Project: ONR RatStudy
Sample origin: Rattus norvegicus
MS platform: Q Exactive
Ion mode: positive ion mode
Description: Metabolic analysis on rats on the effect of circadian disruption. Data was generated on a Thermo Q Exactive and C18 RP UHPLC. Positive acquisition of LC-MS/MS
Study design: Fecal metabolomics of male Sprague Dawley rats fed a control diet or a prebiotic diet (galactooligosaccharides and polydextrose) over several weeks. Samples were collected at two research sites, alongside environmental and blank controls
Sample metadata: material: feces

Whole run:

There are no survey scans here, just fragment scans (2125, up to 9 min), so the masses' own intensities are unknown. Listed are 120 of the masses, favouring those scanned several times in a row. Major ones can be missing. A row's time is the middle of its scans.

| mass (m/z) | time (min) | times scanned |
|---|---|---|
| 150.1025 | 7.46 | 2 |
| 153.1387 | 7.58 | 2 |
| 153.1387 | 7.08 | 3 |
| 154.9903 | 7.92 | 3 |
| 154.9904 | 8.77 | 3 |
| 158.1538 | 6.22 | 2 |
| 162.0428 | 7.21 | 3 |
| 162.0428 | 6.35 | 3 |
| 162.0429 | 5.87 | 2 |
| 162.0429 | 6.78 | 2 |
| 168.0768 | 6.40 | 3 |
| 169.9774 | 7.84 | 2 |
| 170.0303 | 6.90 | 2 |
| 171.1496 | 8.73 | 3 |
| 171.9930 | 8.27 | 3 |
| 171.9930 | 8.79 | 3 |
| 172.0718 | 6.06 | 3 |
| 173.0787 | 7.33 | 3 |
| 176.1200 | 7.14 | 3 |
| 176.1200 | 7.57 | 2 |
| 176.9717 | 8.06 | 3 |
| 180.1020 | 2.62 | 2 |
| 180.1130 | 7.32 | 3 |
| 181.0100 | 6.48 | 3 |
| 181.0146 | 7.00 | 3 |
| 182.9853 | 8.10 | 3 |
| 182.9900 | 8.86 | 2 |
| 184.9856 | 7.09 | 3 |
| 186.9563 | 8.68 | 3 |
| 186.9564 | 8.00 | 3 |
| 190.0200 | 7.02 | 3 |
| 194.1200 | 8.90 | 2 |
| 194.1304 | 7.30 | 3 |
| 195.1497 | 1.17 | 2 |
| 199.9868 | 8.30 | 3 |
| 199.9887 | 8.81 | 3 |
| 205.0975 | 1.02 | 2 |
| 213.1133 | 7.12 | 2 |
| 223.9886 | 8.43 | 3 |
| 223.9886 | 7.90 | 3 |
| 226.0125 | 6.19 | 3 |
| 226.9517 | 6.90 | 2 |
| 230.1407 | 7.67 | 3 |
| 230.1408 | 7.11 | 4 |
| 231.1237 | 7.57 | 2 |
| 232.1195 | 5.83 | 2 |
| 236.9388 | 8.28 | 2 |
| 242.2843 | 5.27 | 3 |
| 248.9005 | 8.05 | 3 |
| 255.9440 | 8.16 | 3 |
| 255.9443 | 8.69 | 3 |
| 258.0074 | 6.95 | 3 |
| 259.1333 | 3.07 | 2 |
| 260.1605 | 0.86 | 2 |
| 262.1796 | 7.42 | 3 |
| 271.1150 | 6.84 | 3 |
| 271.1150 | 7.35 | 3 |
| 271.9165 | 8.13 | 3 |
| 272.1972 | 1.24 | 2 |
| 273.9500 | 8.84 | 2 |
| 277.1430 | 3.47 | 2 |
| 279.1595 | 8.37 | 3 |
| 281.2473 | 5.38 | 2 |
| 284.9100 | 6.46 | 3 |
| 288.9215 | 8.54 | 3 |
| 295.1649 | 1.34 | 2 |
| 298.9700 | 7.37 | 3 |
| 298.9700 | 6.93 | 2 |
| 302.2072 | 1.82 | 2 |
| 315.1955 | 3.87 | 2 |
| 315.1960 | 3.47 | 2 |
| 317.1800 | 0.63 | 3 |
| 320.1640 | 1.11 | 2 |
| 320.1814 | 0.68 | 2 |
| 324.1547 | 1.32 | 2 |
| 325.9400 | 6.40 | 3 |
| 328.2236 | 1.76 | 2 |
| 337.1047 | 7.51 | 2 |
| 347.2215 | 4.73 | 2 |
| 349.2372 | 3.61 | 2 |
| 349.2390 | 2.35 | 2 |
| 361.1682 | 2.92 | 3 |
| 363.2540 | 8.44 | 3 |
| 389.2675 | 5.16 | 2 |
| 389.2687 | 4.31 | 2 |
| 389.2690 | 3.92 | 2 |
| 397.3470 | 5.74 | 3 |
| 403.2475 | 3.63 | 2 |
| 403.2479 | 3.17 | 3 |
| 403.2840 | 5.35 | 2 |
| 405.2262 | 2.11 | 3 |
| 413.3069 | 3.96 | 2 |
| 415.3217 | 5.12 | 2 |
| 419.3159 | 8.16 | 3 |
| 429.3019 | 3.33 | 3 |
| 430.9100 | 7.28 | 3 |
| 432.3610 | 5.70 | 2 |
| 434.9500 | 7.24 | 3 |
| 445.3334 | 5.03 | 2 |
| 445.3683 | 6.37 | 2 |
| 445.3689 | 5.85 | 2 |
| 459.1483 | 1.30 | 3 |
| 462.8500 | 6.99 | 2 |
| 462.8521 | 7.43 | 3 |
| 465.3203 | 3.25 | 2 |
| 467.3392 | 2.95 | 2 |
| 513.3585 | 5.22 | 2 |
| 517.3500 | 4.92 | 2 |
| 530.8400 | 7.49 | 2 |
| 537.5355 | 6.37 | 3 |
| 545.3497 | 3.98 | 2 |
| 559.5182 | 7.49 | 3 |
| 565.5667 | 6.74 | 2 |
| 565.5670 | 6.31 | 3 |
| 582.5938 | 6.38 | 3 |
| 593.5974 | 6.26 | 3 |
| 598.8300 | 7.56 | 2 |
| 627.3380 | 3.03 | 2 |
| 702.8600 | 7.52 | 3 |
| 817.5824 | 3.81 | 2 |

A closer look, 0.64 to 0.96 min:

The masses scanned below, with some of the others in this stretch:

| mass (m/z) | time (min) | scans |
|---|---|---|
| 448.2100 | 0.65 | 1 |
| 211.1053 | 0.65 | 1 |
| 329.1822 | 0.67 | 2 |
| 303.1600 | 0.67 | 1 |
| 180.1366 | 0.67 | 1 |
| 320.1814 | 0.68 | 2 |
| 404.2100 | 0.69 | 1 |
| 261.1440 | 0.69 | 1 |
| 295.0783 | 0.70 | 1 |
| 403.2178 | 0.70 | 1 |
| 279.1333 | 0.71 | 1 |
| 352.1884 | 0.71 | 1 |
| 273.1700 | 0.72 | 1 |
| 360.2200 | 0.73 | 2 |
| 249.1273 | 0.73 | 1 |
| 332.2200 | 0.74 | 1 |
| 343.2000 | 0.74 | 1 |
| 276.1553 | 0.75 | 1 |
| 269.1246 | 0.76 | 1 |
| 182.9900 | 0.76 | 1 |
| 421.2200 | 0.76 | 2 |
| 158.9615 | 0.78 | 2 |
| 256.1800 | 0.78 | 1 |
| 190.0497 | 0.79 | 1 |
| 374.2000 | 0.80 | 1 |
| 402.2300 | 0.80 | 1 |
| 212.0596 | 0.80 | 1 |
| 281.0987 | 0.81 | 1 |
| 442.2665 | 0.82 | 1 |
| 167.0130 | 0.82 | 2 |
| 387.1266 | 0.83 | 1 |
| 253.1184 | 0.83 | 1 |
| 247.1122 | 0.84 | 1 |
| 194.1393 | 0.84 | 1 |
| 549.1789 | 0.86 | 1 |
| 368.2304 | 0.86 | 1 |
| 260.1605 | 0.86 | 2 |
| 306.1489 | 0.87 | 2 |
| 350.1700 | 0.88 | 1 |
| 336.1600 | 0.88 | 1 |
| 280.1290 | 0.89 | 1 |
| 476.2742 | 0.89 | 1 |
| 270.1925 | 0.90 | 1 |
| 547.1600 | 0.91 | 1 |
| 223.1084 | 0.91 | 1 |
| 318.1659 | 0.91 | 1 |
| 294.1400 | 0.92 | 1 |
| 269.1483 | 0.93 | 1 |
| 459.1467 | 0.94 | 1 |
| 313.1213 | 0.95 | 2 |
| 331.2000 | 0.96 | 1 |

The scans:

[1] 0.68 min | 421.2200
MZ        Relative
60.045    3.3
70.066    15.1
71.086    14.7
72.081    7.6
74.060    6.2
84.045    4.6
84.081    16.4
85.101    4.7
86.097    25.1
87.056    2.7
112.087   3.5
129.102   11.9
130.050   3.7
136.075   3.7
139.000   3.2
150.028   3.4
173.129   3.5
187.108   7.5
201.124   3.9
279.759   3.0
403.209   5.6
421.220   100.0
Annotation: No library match. Candidate ion formulas, none certain: C19H29N6O5+ 0.25; C18H33N2O9+ 0.10. Mass differences fit H2O to 403.209. Fragments with one fitting formula: 130.050 C5H8NO3+, 87.056 C3H7N2O+, 86.097 C5H12N+, 85.101 C6H13+, 84.081 C5H10N+, 84.045 C4H6NO+, 74.060 C3H8NO+, 72.081 C4H10N+, 71.086 C5H11+, 70.066 C4H8N+, 60.045 C2H6NO+. Commonly read as 86.097 (leucine or isoleucine immonium), 84.081 (lysine or pipecolate immonium), 84.045 (glutamate or glutamine fragment), though other structures fit.

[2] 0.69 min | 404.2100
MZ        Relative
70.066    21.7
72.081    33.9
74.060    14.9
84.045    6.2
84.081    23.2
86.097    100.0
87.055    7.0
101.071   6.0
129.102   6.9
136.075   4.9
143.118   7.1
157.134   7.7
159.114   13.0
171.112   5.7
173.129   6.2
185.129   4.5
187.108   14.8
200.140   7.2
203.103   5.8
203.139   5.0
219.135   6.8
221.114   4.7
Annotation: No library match. No confident formula. Fragments with one fitting formula: 101.071 C4H9N2O+, 87.055 C3H7N2O+, 86.097 C5H12N+, 84.081 C5H10N+, 84.045 C4H6NO+, 74.060 C3H8NO+, 72.081 C4H10N+, 70.066 C4H8N+. Commonly read as 84.081 (lysine or pipecolate immonium), 70.066 (proline immonium), though other structures fit.

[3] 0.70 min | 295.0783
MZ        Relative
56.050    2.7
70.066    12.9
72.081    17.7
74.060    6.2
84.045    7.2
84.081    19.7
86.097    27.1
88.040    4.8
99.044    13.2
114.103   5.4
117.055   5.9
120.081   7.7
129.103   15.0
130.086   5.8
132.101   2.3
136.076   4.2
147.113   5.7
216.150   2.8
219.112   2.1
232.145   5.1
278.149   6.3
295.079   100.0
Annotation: Best ion formula, uncertain: C10H19N2O4S2+. This spectrum alone may not be enough to confirm it. Estimated probability 0.64.
Chance of each structure for C10H18N2O4S2 [M+H]+:
0.26 CCC(C)C1=NC(C(=O)NCCS(=O)(=O)O)CS1
0.74 not listed
Annotated peaks:
56.050: C3H6N+
70.066: C4H8N+
72.081: C4H10N+
74.060: C3H8NO+
84.045: C4H6NO+
84.081: C5H10N+
86.097: C5H12N+
88.040: C3H6NO2+
99.044: C5H7O2+ (loss of C5H12N2O2S2)
117.055: C5H9O3+ (loss of C5H10N2OS2)
120.081: C8H10N+
129.103: C6H13N2O+ (loss of C4H6O3S2)
130.086: C6H12NO2+ (loss of C4H7NO2S2)
132.101: C6H14NO2+ (loss of C4H5NO2S2)
136.076: C8H10NO+
147.113: C6H15N2O2+ (loss of C4H4O2S2)
295.079: C10H19N2O4S2+ precursor

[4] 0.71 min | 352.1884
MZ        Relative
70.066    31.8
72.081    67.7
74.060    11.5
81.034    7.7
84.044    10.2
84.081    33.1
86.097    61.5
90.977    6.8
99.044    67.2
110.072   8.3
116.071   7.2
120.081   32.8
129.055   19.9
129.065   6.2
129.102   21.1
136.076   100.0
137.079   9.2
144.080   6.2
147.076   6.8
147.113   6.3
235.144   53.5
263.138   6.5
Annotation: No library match. No confident formula. Fragments with one fitting formula: 147.113 C6H15N2O2+, 147.076 C5H11N2O3+, 129.065 C5H9N2O2+, 120.081 C8H10N+, 116.071 C5H10NO2+, 86.097 C5H12N+, 84.081 C5H10N+, 84.044 C4H6NO+, 81.034 C5H5O+, 74.060 C3H8NO+, 72.081 C4H10N+, 70.066 C4H8N+. Commonly read as 120.081 (phenylalanine immonium), 86.097 (leucine or isoleucine immonium), 84.081 (lysine or pipecolate immonium), though other structures fit.

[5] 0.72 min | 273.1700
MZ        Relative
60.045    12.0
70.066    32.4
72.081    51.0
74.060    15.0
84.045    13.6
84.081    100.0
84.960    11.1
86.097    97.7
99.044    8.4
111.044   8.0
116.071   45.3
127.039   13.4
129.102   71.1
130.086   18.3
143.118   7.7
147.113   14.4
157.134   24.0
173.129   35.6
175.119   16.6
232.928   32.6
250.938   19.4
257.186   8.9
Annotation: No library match. No confident formula. Fragments with one fitting formula: 86.097 C5H12N+, 84.081 C5H10N+, 84.045 C4H6NO+, 74.060 C3H8NO+, 72.081 C4H10N+, 70.066 C4H8N+, 60.045 C2H6NO+. Commonly read as 86.097 (leucine or isoleucine immonium), 84.081 (lysine or pipecolate immonium), 70.066 (proline immonium), though other structures fit.

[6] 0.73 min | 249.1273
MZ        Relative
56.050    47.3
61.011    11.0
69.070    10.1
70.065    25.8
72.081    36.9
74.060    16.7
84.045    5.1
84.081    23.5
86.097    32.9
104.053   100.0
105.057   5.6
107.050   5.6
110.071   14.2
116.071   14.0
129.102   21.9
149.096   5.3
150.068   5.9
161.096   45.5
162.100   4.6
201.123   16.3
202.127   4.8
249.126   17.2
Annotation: [M+H]+ of C10H20N2O3S; a weak lead is met-val, CSCCC(N)C(=O)NC(C(=O)O)C(C)C or something close to it. Estimated probability 0.54. Class: Carboxylic acids and derivatives.
Chance of each structure for C10H20N2O3S [M+H]+:
0.43 met-val, CSCCC(N)C(=O)NC(C(=O)O)C(C)C
0.57 not listed
Annotated peaks:
56.050: C3H6N+ (loss of C7H15NO3S)
61.011: C2H5S+ (loss of C8H16N2O3)
69.070: C5H9+ (loss of C5H12N2O3S)
70.065: C4H8N+ (loss of C6H13NO3S)
72.081: C4H10N+ (loss of C6H11NO3S)
74.060: C3H8NO+ (loss of C7H13NO2S)
84.045: C4H6NO+ (loss of C6H15NO2S)
84.081: C5H10N+ (loss of C5H11NO3S)
86.097: C5H12N+ (loss of C5H9NO3S)
104.053: C4H10NS+ (loss of C6H11NO3)
107.050: C7H7O+
116.071: C5H10NO2+ (loss of C5H11NOS)
129.102: C6H13N2O+ (loss of C4H8O2S)
149.096: C10H13O+
201.123: C9H17N2O3+ (loss of CH4S)
249.126: C10H21N2O3S+ precursor

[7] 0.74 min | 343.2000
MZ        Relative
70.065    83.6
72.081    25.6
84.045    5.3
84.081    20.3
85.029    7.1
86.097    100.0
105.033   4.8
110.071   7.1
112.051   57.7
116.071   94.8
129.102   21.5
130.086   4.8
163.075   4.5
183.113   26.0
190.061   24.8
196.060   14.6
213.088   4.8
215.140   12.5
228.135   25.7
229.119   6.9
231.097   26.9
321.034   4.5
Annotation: [M+H]+ of C15H26N4O5; a weak lead is Leu-Asn-Pro, CC(C)CC(N)C(=O)NC(CC(N)=O)C(=O)N1CCCC1C(=O)O or something close to it. Estimated probability 0.51.
Chance of each structure for C15H26N4O5 [M+H]+:
0.10 Leu-Asn-Pro, CC(C)CC(N)C(=O)NC(CC(N)=O)C(=O)N1CCCC1C(=O)O
0.03 Ile-Asn-Pro, CCC(C)C(N)C(=O)NC(CC(N)=O)C(=O)N1CCCC1C(=O)O
0.87 not listed
Annotated peaks:
70.065: C4H8N+
72.081: C4H10N+
84.045: C4H6NO+
84.081: C5H10N+
85.029: C4H5O2+
86.097: C5H12N+
105.033: C7H5O+
110.071: C5H8N3+
112.051: C4H6N3O+
116.071: C5H10NO2+
129.102: C6H13N2O+
130.086: C6H12NO2+
183.113: C9H15N2O2+ (loss of C6H12N2O3)
196.060: C9H10NO4+ (loss of C6H17N3O)
213.088: C9H13N2O4+ (loss of C6H14N2O)
215.140: C10H19N2O3+ (loss of C5H8N2O2)
228.135: C10H18N3O3+ (loss of C5H9NO2)
229.119: C10H17N2O4+ (loss of C5H10N2O)
231.097: C9H15N2O5+ (loss of C6H12N2)

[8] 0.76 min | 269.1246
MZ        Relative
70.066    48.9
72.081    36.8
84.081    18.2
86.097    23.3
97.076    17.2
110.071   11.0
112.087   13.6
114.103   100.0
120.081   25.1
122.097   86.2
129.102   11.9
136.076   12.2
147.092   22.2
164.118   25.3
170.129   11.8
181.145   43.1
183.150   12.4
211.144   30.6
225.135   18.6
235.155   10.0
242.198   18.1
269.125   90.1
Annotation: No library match. Candidate ion formulas, none certain: C11H17N4O4+ 0.24. Mass differences fit CO2 to 225.135. Fragments with one fitting formula: 147.092 C9H11N2+, 122.097 C8H12N+, 120.081 C8H10N+, 112.087 C5H10N3+, 97.076 C5H9N2+, 86.097 C5H12N+, 84.081 C5H10N+, 72.081 C4H10N+, 70.066 C4H8N+. Commonly read as 120.081 (phenylalanine immonium), 86.097 (leucine or isoleucine immonium), 84.081 (lysine or pipecolate immonium), though other structures fit.

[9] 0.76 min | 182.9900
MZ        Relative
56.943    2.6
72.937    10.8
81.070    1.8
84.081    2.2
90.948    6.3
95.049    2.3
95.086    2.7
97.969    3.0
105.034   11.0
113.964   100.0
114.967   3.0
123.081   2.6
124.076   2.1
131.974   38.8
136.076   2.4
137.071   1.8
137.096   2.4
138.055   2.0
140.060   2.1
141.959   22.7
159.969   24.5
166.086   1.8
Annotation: Reads as inorganic or metal-containing ion. Estimated probability 0.80.

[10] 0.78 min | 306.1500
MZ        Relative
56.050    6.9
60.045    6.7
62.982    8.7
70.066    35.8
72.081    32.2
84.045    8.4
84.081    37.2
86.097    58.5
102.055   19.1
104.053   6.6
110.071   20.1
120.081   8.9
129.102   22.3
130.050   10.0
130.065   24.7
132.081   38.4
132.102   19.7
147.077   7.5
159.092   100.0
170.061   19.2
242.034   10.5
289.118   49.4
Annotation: Best ion formula, uncertain: C12H24N3O4S+. This scan alone may not settle the call. Estimated probability 0.74.
Chance of each structure for C12H23N3O4S [M+H]+:
0.15 Val-Gly-Met, CSCCC(NC(=O)CNC(=O)C(N)C(C)C)C(=O)O
0.06 Gly-Val-Met, CSCCC(NC(=O)C(NC(=O)CN)C(C)C)C(=O)O
0.79 not listed
Annotated peaks:
56.050: C3H6N+
60.045: C2H6NO+
70.066: C4H8N+
72.081: C4H10N+
84.045: C4H6NO+
84.081: C5H10N+
86.097: C5H12N+
102.055: C4H8NO2+
104.053: C4H10NS+
110.071: C5H8N3+ (loss of C7H16O4S)
120.081: C8H10N+
129.102: C6H13N2O+ (loss of C6H11NO3S)
130.050: C5H8NO3+ (loss of C7H16N2OS)
130.065: C9H8N+
132.081: C9H10N+
132.102: C6H14NO2+ (loss of C6H10N2O2S)
147.077: C5H11N2O3+ (loss of C7H13NOS)
159.092: C10H11N2+
170.061: C3H12N3O3S+ (loss of C9H12O)

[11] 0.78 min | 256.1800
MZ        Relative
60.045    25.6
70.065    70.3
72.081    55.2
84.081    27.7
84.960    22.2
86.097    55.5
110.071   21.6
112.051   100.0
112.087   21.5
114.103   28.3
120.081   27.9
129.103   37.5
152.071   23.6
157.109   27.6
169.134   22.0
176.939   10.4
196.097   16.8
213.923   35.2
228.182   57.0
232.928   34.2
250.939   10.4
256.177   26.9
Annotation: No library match. No confident formula. Fragments with one fitting formula: 120.081 C8H10N+, 86.097 C5H12N+, 84.081 C5H10N+, 72.081 C4H10N+, 70.065 C4H8N+. Commonly read as 120.081 (phenylalanine immonium), 86.097 (leucine or isoleucine immonium), 84.081 (lysine or pipecolate immonium), though other structures fit.

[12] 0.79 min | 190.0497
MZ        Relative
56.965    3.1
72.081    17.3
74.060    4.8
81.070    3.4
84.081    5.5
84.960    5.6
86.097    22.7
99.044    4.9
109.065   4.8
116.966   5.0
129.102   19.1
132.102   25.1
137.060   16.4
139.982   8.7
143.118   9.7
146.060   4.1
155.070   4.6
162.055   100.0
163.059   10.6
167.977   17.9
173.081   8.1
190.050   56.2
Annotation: [M+H]+ of C10H7NO3; a weak lead is Kynurenic acid, O=C(O)c1cc(=O)c2ccccc2[nH]1 or something close to it.

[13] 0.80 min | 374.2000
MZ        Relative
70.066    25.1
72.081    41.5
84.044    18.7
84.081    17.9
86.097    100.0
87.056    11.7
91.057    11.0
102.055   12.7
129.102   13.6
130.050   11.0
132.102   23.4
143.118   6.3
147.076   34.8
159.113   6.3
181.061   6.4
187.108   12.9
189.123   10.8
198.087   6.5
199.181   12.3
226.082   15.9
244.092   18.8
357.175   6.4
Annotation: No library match. No confident formula. Fragments with one fitting formula: 147.076 C5H11N2O3+, 130.050 C5H8NO3+, 102.055 C4H8NO2+, 87.056 C3H7N2O+, 86.097 C5H12N+, 84.081 C5H10N+, 84.044 C4H6NO+, 72.081 C4H10N+, 70.066 C4H8N+. Commonly read as 86.097 (leucine or isoleucine immonium), 84.081 (lysine or pipecolate immonium), 84.044 (glutamate or glutamine fragment), though other structures fit.

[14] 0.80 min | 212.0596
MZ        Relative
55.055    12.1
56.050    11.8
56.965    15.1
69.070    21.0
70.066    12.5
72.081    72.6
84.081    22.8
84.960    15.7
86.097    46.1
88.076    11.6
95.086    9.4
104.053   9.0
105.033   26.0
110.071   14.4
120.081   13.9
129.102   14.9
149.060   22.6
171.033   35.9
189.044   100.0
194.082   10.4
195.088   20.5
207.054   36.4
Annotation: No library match. No confident formula. Fragments with one fitting formula: 120.081 C8H10N+, 95.086 C7H11+, 88.076 C4H10NO+, 86.097 C5H12N+, 84.081 C5H10N+, 72.081 C4H10N+, 70.066 C4H8N+, 69.070 C5H9+, 56.050 C3H6N+, 55.055 C4H7+. Commonly read as 86.097 (leucine or isoleucine immonium), 84.081 (lysine or pipecolate immonium), though other structures fit.

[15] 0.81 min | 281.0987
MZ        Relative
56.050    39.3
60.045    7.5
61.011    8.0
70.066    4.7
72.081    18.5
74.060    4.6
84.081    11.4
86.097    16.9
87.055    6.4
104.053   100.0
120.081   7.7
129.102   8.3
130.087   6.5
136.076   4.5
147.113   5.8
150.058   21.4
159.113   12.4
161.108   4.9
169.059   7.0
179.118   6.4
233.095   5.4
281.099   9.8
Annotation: Likely H-met-met-oh, CSCCC(N)C(=O)NC(CCSC)C(=O)O or a close isomer (C10H20N2O3S2, [M+H]+). Estimated probability 0.74.
Annotated peaks:
56.050: C3H6N+
60.045: C2H6NO+
61.011: C2H5S+
70.066: C4H8N+
72.081: C4H10N+
74.060: C3H8NO+
84.081: C5H10N+ (loss of C5H11NO3S2)
86.097: C5H12N+ (loss of C5H9NO3S2)
87.055: C3H7N2O+ (loss of C7H14O2S2)
104.053: C4H10NS+ (loss of C6H11NO3S)
120.081: C8H10N+
129.102: C6H13N2O+ (loss of C4H8O2S2)
130.087: C6H12NO2+ (loss of C4H9NOS2)
136.076: C8H10NO+
147.113: C6H15N2O2+ (loss of C4H6OS2)
150.058: C5H12NO2S+ (loss of C5H9NOS)
159.113: C7H15N2O2+ (loss of C3H6OS2)
161.108: C10H13N2+
179.118: C10H15N2O+
233.095: C9H17N2O3S+ (loss of CH4S)
281.099: C10H21N2O3S2+ precursor

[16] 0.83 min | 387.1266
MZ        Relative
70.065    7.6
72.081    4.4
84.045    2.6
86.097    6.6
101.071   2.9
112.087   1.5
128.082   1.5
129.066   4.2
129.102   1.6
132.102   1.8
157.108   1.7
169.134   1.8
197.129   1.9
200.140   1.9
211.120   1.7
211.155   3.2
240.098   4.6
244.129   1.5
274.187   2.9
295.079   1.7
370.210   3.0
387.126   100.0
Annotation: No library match. No confident formula. Fragments with one fitting formula: 157.108 C6H13N4O+, 101.071 C4H9N2O+, 86.097 C5H12N+, 84.045 C4H6NO+, 72.081 C4H10N+, 70.065 C4H8N+. Commonly read as 86.097 (leucine or isoleucine immonium), 84.045 (glutamate or glutamine fragment), 70.065 (proline immonium), though other structures fit.

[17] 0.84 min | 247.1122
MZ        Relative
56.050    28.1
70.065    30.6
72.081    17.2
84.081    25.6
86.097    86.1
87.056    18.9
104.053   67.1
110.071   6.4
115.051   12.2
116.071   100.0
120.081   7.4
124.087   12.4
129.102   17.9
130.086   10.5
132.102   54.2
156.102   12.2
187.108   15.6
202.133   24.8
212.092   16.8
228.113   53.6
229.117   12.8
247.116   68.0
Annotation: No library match. Candidate ion formulas, none certain: C10H19N2O3S+ 0.16. Fragments with one fitting formula: 116.071 C5H10NO2+, 87.056 C3H7N2O+, 86.097 C5H12N+, 84.081 C5H10N+, 72.081 C4H10N+, 70.065 C4H8N+, 56.050 C3H6N+. Commonly read as 86.097 (leucine or isoleucine immonium), 84.081 (lysine or pipecolate immonium), 70.065 (proline immonium), though other structures fit.

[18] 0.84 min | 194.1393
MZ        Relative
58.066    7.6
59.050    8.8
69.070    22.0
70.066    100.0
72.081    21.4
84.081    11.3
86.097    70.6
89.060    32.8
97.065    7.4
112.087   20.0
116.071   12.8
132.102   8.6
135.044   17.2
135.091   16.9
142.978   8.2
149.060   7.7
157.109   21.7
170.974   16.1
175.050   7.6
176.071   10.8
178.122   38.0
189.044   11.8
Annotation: Best ion formula, uncertain: C9H16N5+. This scan alone may not settle the call. Estimated probability 0.79.
Annotated peaks:
58.066: C3H8N+ (loss of C6H8N4)
69.070: C5H9+ (loss of C4H7N5)
70.066: C4H8N+ (loss of C5H8N4)
72.081: C4H10N+ (loss of C5H6N4)
84.081: C5H10N+ (loss of C4H6N4)
86.097: C5H12N+ (loss of C4H4N4)
112.087: C5H10N3+ (loss of C4H6N2)
135.091: C8H11N2+ (loss of CH5N3)
178.122: C9H14N4+•

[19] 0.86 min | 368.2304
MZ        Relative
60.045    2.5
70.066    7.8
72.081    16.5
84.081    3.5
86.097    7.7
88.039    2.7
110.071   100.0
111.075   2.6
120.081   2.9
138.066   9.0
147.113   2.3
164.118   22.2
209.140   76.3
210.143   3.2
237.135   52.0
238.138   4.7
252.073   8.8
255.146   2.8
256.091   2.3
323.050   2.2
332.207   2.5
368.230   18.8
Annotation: Ion C17H30N5O4+, likely [M+H]+ of C17H29N5O4; structure open. Estimated probability 0.98.
Chance of each structure for C17H29N5O4 [M+H]+:
0.17 CCC(C)C(NC(=O)C(NC(=O)C(N)Cc1cnc[nH]1)C(C)C)C(=O)O
0.06 CC(C)CC(NC(=O)C(NC(=O)C(N)Cc1cnc[nH]1)C(C)C)C(=O)O
0.77 not listed
Annotated peaks:
70.066: C4H8N+
72.081: C4H10N+
86.097: C5H12N+
110.071: C5H8N3+
138.066: C6H8N3O+
164.118: C9H14N3+
209.140: C10H17N4O+ (loss of C7H13NO3)
237.135: C11H17N4O2+ (loss of C6H13NO2)
368.230: C17H30N5O4+ precursor

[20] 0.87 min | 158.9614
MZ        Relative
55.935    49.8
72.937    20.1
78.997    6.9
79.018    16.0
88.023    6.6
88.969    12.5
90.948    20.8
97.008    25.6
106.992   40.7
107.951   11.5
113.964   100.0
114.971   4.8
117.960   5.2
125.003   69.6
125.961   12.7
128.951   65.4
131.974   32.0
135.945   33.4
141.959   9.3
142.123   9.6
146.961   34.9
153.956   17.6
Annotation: Reads as salt cluster ion. Estimated probability 0.80.

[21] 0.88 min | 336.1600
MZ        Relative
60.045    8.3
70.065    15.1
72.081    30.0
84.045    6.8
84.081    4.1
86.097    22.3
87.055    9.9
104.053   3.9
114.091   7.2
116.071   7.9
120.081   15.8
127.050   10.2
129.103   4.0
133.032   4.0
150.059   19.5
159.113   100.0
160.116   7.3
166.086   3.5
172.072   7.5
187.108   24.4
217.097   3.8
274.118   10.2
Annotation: [M+H]+ of C13H25N3O5S; a weak lead is Ser-Val-Met, CSCCC(NC(=O)C(NC(=O)C(N)CO)C(C)C)C(=O)O or something close to it. Estimated probability 0.61.
Annotated peaks:
60.045: C2H6NO+
70.065: C4H8N+
72.081: C4H10N+
84.045: C4H6NO+
84.081: C5H10N+
86.097: C5H12N+
87.055: C3H7N2O+
114.091: C6H12NO+
116.071: C5H10NO2+
120.081: C8H10N+
127.050: C5H7N2O2+
133.032: C5H9O2S+
150.059: C5H12NO2S+ (loss of C8H14N2O3)
159.113: C7H15N2O2+ (loss of C6H11NO3S)
172.072: C6H10N3O3+ (loss of C7H16O2S)
187.108: C8H15N2O3+ (loss of C5H11NO2S)

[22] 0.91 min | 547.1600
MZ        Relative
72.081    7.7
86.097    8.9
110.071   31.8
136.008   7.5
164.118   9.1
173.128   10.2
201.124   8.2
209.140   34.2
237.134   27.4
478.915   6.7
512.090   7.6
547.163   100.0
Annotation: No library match. No confident formula. Fragments with one fitting formula: 164.118 C9H14N3+, 86.097 C5H12N+, 72.081 C4H10N+. Commonly read as 86.097 (leucine or isoleucine immonium), though other structures fit.

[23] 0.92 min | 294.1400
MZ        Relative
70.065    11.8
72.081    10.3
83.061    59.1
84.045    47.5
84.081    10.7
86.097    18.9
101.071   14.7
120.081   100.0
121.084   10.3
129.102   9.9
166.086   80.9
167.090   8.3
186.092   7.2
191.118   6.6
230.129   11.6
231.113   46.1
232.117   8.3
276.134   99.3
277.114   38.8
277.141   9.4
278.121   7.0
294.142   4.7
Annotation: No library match. No confident formula. Mass differences fit NH3 to 277.114. Fragments with one fitting formula: 101.071 C4H9N2O+, 86.097 C5H12N+, 84.081 C5H10N+, 84.045 C4H6NO+, 83.061 C4H7N2+, 72.081 C4H10N+, 70.065 C4H8N+. Commonly read as 86.097 (leucine or isoleucine immonium), 84.045 (glutamate or glutamine fragment), though other structures fit.

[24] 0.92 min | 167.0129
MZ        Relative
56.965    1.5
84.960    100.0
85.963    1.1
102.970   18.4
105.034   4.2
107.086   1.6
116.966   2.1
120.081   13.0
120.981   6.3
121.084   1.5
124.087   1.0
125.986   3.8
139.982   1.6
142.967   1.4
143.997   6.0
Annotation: Likely calcium adduct ion: CaC5H7N2O2+. Estimated probability 0.86.

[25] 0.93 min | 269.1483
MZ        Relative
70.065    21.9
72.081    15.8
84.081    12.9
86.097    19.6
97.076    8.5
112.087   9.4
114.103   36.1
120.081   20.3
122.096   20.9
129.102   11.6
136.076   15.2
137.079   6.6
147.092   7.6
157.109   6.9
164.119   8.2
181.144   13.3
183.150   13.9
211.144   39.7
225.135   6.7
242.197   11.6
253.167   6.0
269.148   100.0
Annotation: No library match. No confident formula. Fragments with one fitting formula: 147.092 C9H11N2+, 122.096 C8H12N+, 120.081 C8H10N+, 97.076 C5H9N2+, 86.097 C5H12N+, 84.081 C5H10N+, 72.081 C4H10N+, 70.065 C4H8N+. Commonly read as 120.081 (phenylalanine immonium), 86.097 (leucine or isoleucine immonium), 84.081 (lysine or pipecolate immonium), though other structures fit.

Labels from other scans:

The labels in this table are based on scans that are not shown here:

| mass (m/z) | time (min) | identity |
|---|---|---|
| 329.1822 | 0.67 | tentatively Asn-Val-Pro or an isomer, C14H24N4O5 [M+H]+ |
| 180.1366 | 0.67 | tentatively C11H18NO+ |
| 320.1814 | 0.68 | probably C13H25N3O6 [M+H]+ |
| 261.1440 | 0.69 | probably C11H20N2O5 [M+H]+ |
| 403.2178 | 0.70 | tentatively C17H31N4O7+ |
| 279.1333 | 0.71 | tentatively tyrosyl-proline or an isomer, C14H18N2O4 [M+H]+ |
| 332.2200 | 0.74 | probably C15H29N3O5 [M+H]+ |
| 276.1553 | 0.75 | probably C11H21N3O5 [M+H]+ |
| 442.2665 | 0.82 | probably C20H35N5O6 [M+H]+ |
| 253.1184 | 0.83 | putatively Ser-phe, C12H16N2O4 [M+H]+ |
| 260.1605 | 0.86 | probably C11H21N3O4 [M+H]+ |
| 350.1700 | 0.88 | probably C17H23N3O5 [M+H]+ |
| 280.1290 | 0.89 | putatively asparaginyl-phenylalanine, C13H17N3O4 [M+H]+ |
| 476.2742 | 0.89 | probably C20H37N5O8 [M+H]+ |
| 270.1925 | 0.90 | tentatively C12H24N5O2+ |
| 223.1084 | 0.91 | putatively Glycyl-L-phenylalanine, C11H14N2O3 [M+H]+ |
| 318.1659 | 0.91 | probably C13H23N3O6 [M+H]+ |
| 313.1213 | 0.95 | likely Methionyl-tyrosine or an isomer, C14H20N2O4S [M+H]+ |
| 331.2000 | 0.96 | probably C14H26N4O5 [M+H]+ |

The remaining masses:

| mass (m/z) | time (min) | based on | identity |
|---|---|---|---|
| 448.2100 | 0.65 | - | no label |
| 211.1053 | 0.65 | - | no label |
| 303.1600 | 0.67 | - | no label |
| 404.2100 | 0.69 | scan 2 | no label |
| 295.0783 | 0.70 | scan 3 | tentatively C10H19N2O4S2+ |
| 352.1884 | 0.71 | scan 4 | no label |
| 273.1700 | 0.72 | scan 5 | no label |
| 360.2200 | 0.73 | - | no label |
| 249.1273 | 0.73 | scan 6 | tentatively met-val or an isomer, C10H20N2O3S [M+H]+ |
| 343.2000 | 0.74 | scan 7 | tentatively Leu-Asn-Pro or an isomer, C15H26N4O5 [M+H]+ |
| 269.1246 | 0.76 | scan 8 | no label |
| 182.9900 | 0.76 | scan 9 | probably an inorganic or metal-containing ion |
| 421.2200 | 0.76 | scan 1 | no label |
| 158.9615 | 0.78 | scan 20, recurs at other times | probably a salt cluster ion (perhaps background, or a peak's tail) |
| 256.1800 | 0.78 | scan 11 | no label |
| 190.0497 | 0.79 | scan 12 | tentatively Kynurenic acid or an isomer, C10H7NO3 [M+H]+ |
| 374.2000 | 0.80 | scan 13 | no label |
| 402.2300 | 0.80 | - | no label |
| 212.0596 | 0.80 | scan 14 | no label |
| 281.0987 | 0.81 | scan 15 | likely H-met-met-oh or an isomer, C10H20N2O3S2 [M+H]+ |
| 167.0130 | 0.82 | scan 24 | probably a calcium adduct ion |
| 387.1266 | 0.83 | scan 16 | no label |
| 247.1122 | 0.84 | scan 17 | no label |
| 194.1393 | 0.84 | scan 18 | tentatively C9H16N5+ |
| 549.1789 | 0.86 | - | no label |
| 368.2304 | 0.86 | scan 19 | probably C17H29N5O4 [M+H]+ |
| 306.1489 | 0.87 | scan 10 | tentatively C12H24N3O4S+ |
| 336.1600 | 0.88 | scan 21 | tentatively Ser-Val-Met or an isomer, C13H25N3O5S [M+H]+ |
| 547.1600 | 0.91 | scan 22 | no label |
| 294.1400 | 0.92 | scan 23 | no label |
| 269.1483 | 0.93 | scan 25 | no label |
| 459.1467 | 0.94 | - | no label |